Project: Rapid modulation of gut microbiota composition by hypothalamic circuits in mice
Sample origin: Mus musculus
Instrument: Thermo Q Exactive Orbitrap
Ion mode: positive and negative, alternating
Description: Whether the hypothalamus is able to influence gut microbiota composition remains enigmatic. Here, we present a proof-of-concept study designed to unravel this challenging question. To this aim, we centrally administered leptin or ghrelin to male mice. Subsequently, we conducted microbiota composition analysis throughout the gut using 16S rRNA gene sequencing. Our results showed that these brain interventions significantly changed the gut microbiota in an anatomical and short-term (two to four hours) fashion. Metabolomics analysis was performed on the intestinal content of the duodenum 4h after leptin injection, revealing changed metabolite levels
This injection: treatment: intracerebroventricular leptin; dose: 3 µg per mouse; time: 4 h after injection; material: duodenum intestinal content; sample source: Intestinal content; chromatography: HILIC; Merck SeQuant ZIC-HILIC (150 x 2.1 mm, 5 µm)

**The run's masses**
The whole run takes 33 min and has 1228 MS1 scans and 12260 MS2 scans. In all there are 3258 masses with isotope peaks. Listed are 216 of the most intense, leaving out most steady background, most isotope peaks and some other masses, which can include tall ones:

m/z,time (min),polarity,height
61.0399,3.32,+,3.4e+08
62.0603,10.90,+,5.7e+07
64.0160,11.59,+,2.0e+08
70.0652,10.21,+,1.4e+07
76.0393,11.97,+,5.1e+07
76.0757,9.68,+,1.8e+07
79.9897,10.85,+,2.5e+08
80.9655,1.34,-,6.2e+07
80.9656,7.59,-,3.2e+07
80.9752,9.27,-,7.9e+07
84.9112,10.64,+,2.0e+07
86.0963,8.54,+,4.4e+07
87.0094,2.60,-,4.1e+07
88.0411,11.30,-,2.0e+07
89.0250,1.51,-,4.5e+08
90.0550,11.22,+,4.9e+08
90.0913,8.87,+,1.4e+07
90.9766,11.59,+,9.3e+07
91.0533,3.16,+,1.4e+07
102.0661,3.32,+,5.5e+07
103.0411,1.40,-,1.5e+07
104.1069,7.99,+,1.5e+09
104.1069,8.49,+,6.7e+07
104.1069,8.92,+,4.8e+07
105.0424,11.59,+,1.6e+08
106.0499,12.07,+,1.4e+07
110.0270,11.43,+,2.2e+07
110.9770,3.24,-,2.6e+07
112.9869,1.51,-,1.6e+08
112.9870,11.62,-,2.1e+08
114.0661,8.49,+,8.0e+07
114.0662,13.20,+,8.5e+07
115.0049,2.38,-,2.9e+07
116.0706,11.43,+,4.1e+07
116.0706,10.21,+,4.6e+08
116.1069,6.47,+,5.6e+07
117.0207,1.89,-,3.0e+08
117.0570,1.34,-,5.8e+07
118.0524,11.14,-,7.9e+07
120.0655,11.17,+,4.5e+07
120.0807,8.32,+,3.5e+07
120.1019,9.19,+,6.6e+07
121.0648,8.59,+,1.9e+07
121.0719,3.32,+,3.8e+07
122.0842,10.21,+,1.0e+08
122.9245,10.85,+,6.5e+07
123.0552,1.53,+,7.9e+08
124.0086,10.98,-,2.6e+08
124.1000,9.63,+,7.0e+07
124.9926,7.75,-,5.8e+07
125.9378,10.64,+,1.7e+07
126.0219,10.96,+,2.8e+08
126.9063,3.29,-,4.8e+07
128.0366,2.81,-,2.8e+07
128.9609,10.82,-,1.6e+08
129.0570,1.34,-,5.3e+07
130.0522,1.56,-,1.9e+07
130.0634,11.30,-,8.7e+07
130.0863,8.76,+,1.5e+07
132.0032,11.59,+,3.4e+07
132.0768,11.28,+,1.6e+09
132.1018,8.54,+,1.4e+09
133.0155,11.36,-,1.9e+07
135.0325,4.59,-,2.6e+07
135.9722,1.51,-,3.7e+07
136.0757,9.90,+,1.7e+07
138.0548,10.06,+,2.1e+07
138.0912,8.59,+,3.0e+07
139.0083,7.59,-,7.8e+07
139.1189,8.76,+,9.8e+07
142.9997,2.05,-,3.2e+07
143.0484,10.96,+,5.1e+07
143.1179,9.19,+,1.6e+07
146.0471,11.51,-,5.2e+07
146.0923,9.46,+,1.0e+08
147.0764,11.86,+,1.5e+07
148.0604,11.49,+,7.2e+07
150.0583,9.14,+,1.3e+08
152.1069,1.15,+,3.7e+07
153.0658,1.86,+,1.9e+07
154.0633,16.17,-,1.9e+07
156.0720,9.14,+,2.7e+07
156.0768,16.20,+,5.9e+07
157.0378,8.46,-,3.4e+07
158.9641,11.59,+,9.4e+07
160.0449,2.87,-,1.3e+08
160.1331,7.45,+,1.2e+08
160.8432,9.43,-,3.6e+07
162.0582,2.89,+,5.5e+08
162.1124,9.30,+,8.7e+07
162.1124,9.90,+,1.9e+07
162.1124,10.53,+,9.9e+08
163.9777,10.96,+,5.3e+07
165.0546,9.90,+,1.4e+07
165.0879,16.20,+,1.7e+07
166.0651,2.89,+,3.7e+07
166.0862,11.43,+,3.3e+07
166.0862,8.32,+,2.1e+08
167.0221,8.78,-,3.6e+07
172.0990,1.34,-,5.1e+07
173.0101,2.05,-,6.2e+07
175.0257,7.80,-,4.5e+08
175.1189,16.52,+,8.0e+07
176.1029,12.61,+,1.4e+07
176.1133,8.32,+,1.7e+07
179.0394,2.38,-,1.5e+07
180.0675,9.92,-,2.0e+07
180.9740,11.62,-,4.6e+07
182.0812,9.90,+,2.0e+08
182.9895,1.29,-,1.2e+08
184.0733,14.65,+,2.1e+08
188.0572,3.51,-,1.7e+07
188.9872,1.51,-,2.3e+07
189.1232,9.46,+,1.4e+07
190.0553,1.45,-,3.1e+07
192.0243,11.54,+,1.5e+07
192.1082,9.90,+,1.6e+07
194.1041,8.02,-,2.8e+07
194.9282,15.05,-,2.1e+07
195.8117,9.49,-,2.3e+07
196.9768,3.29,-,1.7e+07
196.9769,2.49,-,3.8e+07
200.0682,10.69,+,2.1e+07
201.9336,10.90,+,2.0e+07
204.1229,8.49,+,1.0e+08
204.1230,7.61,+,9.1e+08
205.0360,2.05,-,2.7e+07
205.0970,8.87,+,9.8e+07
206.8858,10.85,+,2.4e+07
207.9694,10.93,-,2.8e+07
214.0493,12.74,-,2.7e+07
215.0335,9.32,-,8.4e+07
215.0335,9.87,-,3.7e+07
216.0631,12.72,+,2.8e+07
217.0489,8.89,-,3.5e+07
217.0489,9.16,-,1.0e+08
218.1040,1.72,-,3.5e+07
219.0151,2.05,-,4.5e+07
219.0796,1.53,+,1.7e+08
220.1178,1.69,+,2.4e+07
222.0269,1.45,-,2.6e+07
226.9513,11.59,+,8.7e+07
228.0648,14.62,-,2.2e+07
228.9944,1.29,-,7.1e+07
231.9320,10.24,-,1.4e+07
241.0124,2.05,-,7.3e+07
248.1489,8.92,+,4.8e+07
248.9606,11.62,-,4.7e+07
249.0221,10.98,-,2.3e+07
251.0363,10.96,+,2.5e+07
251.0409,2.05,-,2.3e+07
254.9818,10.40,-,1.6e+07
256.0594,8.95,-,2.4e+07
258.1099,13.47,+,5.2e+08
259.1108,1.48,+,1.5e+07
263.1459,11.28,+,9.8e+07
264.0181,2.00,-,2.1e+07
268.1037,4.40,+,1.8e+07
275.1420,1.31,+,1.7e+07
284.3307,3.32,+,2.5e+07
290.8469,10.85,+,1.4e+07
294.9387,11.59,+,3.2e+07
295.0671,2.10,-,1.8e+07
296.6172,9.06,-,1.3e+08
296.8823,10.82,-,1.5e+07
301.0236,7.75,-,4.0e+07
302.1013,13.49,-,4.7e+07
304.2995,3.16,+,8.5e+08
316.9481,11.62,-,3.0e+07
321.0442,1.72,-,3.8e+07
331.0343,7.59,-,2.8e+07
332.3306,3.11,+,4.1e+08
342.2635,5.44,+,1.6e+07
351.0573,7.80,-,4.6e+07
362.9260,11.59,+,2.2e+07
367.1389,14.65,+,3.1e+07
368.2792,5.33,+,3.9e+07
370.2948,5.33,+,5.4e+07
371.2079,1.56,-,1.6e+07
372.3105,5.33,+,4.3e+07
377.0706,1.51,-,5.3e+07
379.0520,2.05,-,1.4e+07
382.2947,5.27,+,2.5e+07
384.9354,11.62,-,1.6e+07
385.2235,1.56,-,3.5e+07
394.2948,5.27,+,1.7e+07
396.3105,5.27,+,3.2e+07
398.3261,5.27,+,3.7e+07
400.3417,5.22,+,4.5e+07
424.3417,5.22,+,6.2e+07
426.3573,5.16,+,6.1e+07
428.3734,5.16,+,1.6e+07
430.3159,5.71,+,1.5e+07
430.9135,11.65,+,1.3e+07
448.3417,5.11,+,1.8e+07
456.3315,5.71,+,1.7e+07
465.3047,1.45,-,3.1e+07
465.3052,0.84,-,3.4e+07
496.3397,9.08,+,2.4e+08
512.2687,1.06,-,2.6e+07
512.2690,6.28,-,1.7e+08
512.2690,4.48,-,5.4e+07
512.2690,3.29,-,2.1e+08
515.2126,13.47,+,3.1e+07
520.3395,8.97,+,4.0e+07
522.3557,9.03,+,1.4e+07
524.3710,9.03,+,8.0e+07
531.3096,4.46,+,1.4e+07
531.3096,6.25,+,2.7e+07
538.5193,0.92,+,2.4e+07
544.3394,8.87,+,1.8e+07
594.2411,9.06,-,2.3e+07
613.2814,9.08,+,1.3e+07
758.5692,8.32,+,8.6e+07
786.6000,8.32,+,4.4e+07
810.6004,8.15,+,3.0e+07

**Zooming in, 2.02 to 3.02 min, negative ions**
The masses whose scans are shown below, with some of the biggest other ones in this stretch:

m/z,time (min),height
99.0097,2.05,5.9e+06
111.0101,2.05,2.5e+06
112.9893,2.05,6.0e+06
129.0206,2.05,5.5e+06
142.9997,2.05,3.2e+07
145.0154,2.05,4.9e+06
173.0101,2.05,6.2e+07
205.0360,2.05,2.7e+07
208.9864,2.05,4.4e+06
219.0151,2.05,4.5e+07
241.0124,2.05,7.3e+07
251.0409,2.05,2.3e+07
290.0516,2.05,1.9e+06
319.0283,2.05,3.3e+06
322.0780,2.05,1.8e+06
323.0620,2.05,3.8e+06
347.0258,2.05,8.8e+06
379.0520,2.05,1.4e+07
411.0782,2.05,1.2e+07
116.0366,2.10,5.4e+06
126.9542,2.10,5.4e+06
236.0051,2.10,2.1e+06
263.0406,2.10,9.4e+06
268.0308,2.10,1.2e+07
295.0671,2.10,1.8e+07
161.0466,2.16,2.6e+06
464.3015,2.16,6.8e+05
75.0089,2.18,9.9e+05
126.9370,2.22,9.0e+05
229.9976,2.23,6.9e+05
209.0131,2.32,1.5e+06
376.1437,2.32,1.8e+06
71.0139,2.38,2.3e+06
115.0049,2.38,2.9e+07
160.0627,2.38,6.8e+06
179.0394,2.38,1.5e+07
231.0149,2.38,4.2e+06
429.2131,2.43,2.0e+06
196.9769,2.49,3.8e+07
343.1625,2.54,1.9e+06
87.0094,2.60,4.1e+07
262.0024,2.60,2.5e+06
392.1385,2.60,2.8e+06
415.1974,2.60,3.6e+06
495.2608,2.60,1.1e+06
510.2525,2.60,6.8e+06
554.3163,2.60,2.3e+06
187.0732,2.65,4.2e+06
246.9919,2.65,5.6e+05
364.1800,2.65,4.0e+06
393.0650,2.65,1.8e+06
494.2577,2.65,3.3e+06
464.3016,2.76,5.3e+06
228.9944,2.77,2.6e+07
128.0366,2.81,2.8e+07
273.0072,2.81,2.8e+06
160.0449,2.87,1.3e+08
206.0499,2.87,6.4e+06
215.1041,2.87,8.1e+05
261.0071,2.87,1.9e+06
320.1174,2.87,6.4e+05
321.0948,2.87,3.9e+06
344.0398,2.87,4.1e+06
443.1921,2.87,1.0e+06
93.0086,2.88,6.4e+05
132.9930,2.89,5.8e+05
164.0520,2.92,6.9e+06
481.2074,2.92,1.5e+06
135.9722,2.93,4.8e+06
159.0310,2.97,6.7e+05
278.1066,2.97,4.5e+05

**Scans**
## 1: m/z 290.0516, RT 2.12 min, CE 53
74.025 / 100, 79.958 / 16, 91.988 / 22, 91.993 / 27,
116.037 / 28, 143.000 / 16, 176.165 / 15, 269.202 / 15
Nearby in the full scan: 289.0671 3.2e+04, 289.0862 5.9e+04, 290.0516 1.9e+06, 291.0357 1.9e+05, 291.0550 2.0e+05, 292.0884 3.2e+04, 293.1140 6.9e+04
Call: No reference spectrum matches. Candidate ion formulas, none certain: C10H12NO9- 0.83. If right, neutral C10H13NO9, [M-H]-. Small ions: 74.025 C2H4NO2-.

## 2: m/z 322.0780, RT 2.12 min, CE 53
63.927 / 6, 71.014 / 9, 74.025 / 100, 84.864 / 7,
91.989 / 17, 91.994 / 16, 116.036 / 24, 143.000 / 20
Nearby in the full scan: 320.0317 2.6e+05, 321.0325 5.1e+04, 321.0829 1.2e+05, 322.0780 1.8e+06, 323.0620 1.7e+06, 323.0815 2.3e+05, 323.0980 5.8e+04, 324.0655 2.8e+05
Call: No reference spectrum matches. No confident formula. Small ions: 74.025 C2H4NO2-, 71.014 C3H3O2-.

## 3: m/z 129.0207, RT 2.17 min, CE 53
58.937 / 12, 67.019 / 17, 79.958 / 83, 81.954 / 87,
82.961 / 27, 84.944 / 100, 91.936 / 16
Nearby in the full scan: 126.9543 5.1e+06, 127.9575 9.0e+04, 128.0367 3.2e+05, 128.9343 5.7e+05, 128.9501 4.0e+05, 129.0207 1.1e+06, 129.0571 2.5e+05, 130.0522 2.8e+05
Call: Likely inorganic or metal-containing ion. The spectrum may be mixed.

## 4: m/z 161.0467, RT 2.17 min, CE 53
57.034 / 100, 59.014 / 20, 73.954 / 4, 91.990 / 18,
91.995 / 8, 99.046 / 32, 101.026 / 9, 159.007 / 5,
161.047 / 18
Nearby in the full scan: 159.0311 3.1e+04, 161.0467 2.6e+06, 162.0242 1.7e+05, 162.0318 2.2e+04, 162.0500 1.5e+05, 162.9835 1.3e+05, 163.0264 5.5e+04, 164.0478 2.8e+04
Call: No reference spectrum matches. No confident formula. Small ions: 59.014 C2H3O2-, 57.034 C3H5O-.

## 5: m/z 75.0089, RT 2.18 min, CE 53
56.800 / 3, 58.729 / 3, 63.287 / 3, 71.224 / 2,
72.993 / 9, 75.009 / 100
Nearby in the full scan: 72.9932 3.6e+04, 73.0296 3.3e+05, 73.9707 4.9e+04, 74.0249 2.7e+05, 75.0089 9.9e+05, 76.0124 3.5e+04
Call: Composition C2H3O3-; not identified further. A better scan would help confirm this.

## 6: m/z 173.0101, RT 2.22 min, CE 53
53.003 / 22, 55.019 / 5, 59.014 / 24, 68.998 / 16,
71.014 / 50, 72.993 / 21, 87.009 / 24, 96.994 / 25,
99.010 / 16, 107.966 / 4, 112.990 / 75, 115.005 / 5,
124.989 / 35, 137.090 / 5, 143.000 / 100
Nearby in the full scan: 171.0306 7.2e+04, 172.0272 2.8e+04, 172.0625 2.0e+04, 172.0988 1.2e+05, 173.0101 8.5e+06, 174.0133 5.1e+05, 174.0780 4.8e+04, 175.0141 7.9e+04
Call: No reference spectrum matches. No confident formula. Neutral losses: CH2O to 143.000, C2H4O2 to 112.990, C2H2O3 to 99.010, C3H2O3 to 87.009. Small ions: 72.993 C2HO3-, 71.014 C3H3O2-, 59.014 C2H3O2-.

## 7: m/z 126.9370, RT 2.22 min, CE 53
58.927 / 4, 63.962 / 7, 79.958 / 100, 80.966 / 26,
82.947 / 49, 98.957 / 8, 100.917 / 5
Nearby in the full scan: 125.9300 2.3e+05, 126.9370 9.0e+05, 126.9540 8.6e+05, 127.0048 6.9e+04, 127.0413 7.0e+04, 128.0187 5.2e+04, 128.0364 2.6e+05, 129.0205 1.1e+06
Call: Likely inorganic or metal-containing ion. The spectrum may be mixed.

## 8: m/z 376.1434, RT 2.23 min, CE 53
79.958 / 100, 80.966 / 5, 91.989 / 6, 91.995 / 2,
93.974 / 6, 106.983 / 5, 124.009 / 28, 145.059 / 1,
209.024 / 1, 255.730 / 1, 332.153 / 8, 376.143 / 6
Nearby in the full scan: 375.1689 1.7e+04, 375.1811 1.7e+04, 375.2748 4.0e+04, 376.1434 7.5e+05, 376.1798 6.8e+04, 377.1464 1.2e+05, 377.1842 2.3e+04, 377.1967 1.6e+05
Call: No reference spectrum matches. Candidate ion formulas, none certain: C16H26NO7S- 0.56. If right, neutral C16H27NO7S, [M-H]-. If C16H26NO7S-: fragments: 332.153 C15H26NO5S-, 80.966 HO3S-.

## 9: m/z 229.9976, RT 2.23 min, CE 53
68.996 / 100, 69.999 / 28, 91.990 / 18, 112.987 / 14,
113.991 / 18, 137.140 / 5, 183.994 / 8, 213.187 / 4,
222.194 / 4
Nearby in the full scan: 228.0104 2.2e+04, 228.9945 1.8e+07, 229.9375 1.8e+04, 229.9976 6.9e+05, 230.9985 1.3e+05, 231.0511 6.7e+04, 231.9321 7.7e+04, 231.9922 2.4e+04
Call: Best ion formula, uncertain: C4H3F6O4-. What was isolated is the M+1 isotope of that ion.

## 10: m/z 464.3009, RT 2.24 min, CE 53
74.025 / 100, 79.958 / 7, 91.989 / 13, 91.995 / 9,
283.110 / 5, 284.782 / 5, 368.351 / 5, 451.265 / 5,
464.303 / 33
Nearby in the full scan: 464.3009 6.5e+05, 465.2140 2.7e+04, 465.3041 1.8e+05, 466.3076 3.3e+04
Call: [M-H]- of C26H43NO6; probably glycocholic acid, CC(CCC(=O)NCC(=O)O)C1CCC2C3C(O)CC4CC(O)CCC4(C)C3CC(O)C12C or a near isomer. Likely class: Steroids and steroid derivatives. A better scan would help confirm this.
Fragment ions: 74.025 C2H4NO2-; 464.303 C26H42NO6- precursor
Candidates for C26H43NO6 [M-H]-, with the chance of each: glycohyocholic acid, CC(CCC(=O)NCC(=O)O)C1CCC2C3C(O)C(O)C4CC(O)CCC4(C)C3CCC12C 14%; glycocholic acid, CC(CCC(=O)NCC(=O)O)C1CCC2C3C(O)CC4CC(O)CCC4(C)C3CC(O)C12C 14%; CC(CCC(=O)NCC(=O)O)C1CCC2C3(O)CCC4CC(O)CCC4(C)C3CC(O)C12C 3%; none of these 69%

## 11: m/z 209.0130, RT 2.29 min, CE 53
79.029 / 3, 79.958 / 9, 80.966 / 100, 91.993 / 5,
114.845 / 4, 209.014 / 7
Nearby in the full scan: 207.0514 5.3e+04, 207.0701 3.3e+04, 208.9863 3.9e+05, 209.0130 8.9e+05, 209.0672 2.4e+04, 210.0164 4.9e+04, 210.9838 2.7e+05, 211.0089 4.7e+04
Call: Likely inorganic or metal-containing ion.

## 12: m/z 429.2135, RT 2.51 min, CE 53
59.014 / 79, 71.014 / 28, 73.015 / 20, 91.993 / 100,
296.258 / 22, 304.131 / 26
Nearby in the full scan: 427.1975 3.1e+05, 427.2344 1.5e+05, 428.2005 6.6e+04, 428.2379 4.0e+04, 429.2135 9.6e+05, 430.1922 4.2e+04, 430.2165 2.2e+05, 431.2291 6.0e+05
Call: Best ion formula, uncertain: C21H33O9-. A better scan would help confirm this. Some main peaks are unassigned, so the spectrum may be mixed.

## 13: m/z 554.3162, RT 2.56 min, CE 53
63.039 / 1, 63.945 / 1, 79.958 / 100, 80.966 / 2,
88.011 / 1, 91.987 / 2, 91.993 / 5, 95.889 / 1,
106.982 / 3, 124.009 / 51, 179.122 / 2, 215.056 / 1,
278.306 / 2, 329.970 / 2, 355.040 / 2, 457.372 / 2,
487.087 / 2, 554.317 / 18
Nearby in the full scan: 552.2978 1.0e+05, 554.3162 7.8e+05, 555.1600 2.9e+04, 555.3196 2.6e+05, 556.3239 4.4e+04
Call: Likely formula C29H49NO7S ([M-H]-, ion C29H48NO7S-). Likely class: Steroids and steroid derivatives. A better scan would help confirm this.

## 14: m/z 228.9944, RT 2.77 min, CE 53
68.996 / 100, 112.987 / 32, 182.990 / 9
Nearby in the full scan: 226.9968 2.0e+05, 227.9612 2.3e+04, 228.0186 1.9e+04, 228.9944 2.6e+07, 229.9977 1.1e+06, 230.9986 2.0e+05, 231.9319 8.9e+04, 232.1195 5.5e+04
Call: Best ion formula, uncertain: C4H3F6O4-.
Fragment ions: 68.996 CF3- (C3H3F3O4 lost); 182.990 C3HF6O2- (CH2O2 lost)

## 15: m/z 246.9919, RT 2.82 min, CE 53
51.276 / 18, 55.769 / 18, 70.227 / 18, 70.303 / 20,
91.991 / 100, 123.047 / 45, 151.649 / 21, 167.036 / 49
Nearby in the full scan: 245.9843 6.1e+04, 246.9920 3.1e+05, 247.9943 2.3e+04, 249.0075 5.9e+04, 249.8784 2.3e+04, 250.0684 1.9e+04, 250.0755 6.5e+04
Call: Composition C8H7O7S-; not identified further. A better scan would help confirm this.

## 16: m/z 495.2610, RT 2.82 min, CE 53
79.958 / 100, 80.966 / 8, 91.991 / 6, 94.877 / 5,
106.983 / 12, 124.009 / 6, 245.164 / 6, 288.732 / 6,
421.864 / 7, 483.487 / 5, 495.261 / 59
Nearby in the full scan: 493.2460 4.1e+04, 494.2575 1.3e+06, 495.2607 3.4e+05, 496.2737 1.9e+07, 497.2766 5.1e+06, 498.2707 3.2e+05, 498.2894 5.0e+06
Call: Likely formula C26H41NO6S ([M-H]-, ion C26H40NO6S-). Likely class: Steroids and steroid derivatives. What was isolated is the M+1 isotope of that ion.

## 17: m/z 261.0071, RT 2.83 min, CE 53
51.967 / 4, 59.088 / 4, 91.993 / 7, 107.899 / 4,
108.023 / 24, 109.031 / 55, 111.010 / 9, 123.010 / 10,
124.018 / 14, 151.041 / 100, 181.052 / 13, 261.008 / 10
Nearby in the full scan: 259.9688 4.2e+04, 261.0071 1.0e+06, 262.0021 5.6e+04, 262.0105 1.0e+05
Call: Best ion formula, uncertain: C9H9O7S-. This ion alone may not settle the call.

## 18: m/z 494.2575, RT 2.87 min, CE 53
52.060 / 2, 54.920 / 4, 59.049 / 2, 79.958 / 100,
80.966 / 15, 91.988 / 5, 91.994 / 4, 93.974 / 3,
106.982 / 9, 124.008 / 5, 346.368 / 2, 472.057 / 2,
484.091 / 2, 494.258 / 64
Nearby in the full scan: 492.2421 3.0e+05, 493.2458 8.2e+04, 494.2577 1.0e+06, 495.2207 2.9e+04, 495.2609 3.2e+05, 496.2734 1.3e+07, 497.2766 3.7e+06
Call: Likely formula C26H41NO6S ([M-H]-, ion C26H40NO6S-). Likely class: Steroids and steroid derivatives.
Fragment ions: 80.966 HO3S-; 124.008 C2H6NO3S-; 494.258 C26H40NO6S- precursor
Candidates for C26H41NO6S [M-H]-, with the chance of each: CC(=CCC(=O)NCCS(=O)(=O)O)C1CCC2C3C(O)CC4CC(=O)CCC4(C)C3CCC12C 6%; CC(CCC(=O)NCCS(=O)(=O)O)C1CCC2C3C=CC4CC(=O)CCC4(C)C3CC(O)C12C (in silico) 4%; none of these 90%

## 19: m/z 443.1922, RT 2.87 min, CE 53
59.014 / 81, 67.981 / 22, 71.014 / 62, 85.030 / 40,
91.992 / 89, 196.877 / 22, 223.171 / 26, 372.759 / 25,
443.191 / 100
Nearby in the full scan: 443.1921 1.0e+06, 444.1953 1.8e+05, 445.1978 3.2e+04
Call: Best ion formula, uncertain: C21H31O10-.
Fragment ions: 59.014 C2H3O2-; 71.014 C3H3O2-; 85.030 C4H5O2-; 223.171 C14H23O2-; 443.191 C21H31O10- precursor

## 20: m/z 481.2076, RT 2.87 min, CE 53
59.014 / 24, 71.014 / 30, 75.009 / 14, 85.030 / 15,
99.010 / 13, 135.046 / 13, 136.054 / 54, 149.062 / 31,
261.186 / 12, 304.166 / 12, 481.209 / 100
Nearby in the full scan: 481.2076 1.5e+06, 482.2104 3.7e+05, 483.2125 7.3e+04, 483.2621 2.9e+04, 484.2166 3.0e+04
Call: Likely formula C24H34O10 ([M-H]-, ion C24H33O10-).

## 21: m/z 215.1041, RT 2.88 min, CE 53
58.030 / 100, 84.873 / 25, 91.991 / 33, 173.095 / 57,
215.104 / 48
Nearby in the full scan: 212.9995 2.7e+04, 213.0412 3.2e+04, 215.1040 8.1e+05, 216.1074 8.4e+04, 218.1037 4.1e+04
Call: [M-H]- of C9H16N2O4, probably 2,5-Bis(acetylamino)pentanoic acid, CC(=O)NCCCC(NC(C)=O)C(=O)O. Likely class: Carboxylic acids and derivatives.
Fragment ions: 58.030 C2H4NO- (C7H11NO3 lost); 215.104 C9H15N2O4- precursor
Candidates for C9H16N2O4 [M-H]-, with the chance of each: 2,5-Bis(acetylamino)pentanoic acid, CC(=O)NCCCC(NC(C)=O)C(=O)O 85%; none of these 15%

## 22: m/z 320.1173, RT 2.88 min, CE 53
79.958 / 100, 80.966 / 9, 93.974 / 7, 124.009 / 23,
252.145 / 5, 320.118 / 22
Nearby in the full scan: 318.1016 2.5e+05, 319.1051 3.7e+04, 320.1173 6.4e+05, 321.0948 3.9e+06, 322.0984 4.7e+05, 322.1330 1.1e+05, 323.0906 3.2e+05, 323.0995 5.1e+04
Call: Best ion formula, uncertain: C13H22NO6S-.
Fragment ions: 80.966 HO3S-; 320.118 C13H22NO6S- precursor

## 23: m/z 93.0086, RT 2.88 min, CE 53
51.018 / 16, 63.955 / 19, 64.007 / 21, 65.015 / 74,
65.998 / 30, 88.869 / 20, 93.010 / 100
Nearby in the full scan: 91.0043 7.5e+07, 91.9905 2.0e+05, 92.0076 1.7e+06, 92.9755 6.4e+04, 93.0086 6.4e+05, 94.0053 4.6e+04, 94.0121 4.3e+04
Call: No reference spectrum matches. No confident formula. Neutral losses: HCN to 65.998, CO to 65.015.

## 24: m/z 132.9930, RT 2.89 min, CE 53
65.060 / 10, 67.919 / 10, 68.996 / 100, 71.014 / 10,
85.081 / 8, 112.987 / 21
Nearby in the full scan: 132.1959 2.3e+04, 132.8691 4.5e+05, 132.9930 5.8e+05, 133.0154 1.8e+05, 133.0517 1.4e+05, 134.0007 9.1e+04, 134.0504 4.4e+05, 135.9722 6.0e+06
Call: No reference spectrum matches. No confident formula. Small ions: 71.014 C3H3O2-. The spectrum may be mixed.

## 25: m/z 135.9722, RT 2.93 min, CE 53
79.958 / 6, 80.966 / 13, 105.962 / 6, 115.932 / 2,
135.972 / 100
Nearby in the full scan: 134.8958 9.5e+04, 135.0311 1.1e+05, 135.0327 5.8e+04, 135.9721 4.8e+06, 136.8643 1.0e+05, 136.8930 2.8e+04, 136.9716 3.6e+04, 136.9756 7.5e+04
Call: Likely inorganic or metal-containing ion. A better scan would help confirm this.

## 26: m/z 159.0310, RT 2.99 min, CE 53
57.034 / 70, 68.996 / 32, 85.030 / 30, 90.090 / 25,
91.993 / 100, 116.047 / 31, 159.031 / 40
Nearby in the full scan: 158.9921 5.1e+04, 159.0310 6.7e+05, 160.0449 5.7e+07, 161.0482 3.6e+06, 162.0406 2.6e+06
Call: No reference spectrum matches. No confident formula. Neutral losses: C2H2O3 to 85.030. Small ions: 85.030 C4H5O2-, 57.034 C3H5O-.

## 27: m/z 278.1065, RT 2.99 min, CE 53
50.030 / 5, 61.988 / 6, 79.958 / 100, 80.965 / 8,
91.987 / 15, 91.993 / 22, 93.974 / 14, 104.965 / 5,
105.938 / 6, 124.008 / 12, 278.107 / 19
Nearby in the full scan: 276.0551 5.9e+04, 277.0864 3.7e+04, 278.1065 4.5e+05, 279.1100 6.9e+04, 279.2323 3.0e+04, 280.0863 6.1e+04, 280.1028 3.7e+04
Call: Best ion formula, uncertain: C11H20NO5S-.
Fragment ions: 80.965 HO3S- (C11H19NO2 lost); 104.965 C2HO3S- (C9H19NO2 lost); 124.008 C2H6NO3S- (C9H14O2 lost); 278.107 C11H20NO5S- precursor

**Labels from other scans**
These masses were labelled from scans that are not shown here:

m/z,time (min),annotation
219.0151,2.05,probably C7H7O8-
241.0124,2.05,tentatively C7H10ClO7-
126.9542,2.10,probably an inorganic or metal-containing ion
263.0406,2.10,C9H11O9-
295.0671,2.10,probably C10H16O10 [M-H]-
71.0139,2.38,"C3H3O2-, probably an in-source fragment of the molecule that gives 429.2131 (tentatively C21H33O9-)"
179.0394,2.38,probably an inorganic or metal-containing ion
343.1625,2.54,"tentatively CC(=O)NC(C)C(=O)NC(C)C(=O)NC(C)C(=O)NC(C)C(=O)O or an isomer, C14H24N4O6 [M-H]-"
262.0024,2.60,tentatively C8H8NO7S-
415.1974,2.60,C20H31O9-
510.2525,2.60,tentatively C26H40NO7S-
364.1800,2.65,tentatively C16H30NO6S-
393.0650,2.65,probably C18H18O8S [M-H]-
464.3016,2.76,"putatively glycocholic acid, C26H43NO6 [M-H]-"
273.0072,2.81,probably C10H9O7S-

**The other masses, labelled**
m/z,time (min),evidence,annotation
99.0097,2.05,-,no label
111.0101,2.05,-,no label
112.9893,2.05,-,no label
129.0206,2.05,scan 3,probably an inorganic or metal-containing ion
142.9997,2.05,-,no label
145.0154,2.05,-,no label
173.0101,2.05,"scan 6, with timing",probably [M-H]- of the molecule that gives 219.0151 (C6H6O6)
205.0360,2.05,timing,probably [M-H]- of the molecule that gives 241.0124 (tentatively C7H10O7)
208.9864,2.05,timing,probably [M+Cl]- of the molecule that gives 219.0151 (C6H6O6)
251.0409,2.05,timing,probably [M+HCOO]- of the molecule that gives 241.0124 (tentatively C7H10O7)
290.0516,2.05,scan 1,no label
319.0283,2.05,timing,probably [M+CF3COO]- of the molecule that gives 241.0124 (tentatively C7H10O7)
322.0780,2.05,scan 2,no label
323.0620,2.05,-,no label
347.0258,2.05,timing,probably [2M-H]- of the molecule that gives 219.0151 (C6H6O6)
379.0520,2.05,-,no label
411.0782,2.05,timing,probably [2M-H]- of the molecule that gives 241.0124 (tentatively C7H10O7)
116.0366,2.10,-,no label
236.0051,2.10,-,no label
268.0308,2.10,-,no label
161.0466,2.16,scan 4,no label
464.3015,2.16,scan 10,"likely glycocholic acid or an isomer, C26H43NO6 [M-H]-"
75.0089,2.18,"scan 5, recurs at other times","probably C2H3O3- (perhaps background, or a peak's tail)"
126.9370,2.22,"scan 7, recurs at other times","probably an inorganic or metal-containing ion (perhaps background, or a peak's tail)"
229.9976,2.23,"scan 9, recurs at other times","perhaps an isotope peak of C4H3F6O4- (perhaps background, or a peak's tail)"
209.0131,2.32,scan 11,probably an inorganic or metal-containing ion
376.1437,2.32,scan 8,no label
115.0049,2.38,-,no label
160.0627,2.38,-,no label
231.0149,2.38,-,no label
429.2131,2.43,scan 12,tentatively C21H33O9- (the spectrum may be mixed)
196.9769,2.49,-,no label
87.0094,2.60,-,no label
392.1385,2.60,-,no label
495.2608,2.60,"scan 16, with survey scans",probably an isotope peak of 494.2577
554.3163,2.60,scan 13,probably C29H49NO7S [M-H]-
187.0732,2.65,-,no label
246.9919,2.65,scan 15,probably C8H7O7S-
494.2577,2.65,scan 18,probably C26H41NO6S [M-H]-
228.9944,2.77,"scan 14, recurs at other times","tentatively C4H3F6O4- (perhaps background, or a peak's tail)"
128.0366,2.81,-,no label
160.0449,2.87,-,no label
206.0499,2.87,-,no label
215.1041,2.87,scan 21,"likely 2,5-Bis(acetylamino)pentanoic acid, C9H16N2O4 [M-H]-"
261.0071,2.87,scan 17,tentatively C9H9O7S-
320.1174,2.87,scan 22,tentatively C13H22NO6S-
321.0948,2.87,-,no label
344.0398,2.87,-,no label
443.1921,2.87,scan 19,tentatively C21H31O10-
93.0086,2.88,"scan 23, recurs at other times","no label (perhaps background, or a peak's tail)"
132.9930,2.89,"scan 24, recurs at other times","no label (perhaps background, or a peak's tail)"
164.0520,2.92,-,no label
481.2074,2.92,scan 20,probably C24H34O10 [M-H]-
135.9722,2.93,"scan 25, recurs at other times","probably an inorganic or metal-containing ion (perhaps background, or a peak's tail)"
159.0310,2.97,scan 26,no label
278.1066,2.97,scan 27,tentatively C11H20NO5S-

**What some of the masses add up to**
- At 2.05 min, 5 masses probably come from one molecule, C7H10O7: 241.0124 [M+Cl]-, 205.0360 [M-H]-, 251.0409 [M+HCOO]-, 319.0283 [M+CF3COO]- and 411.0782 [2M-H]-.
- At 2.05 min, 4 masses probably come from one molecule, C6H6O6: 219.0151 [M+HCOO]-, 173.0101 [M-H]-, 208.9864 [M+Cl]- and 347.0258 [2M-H]-.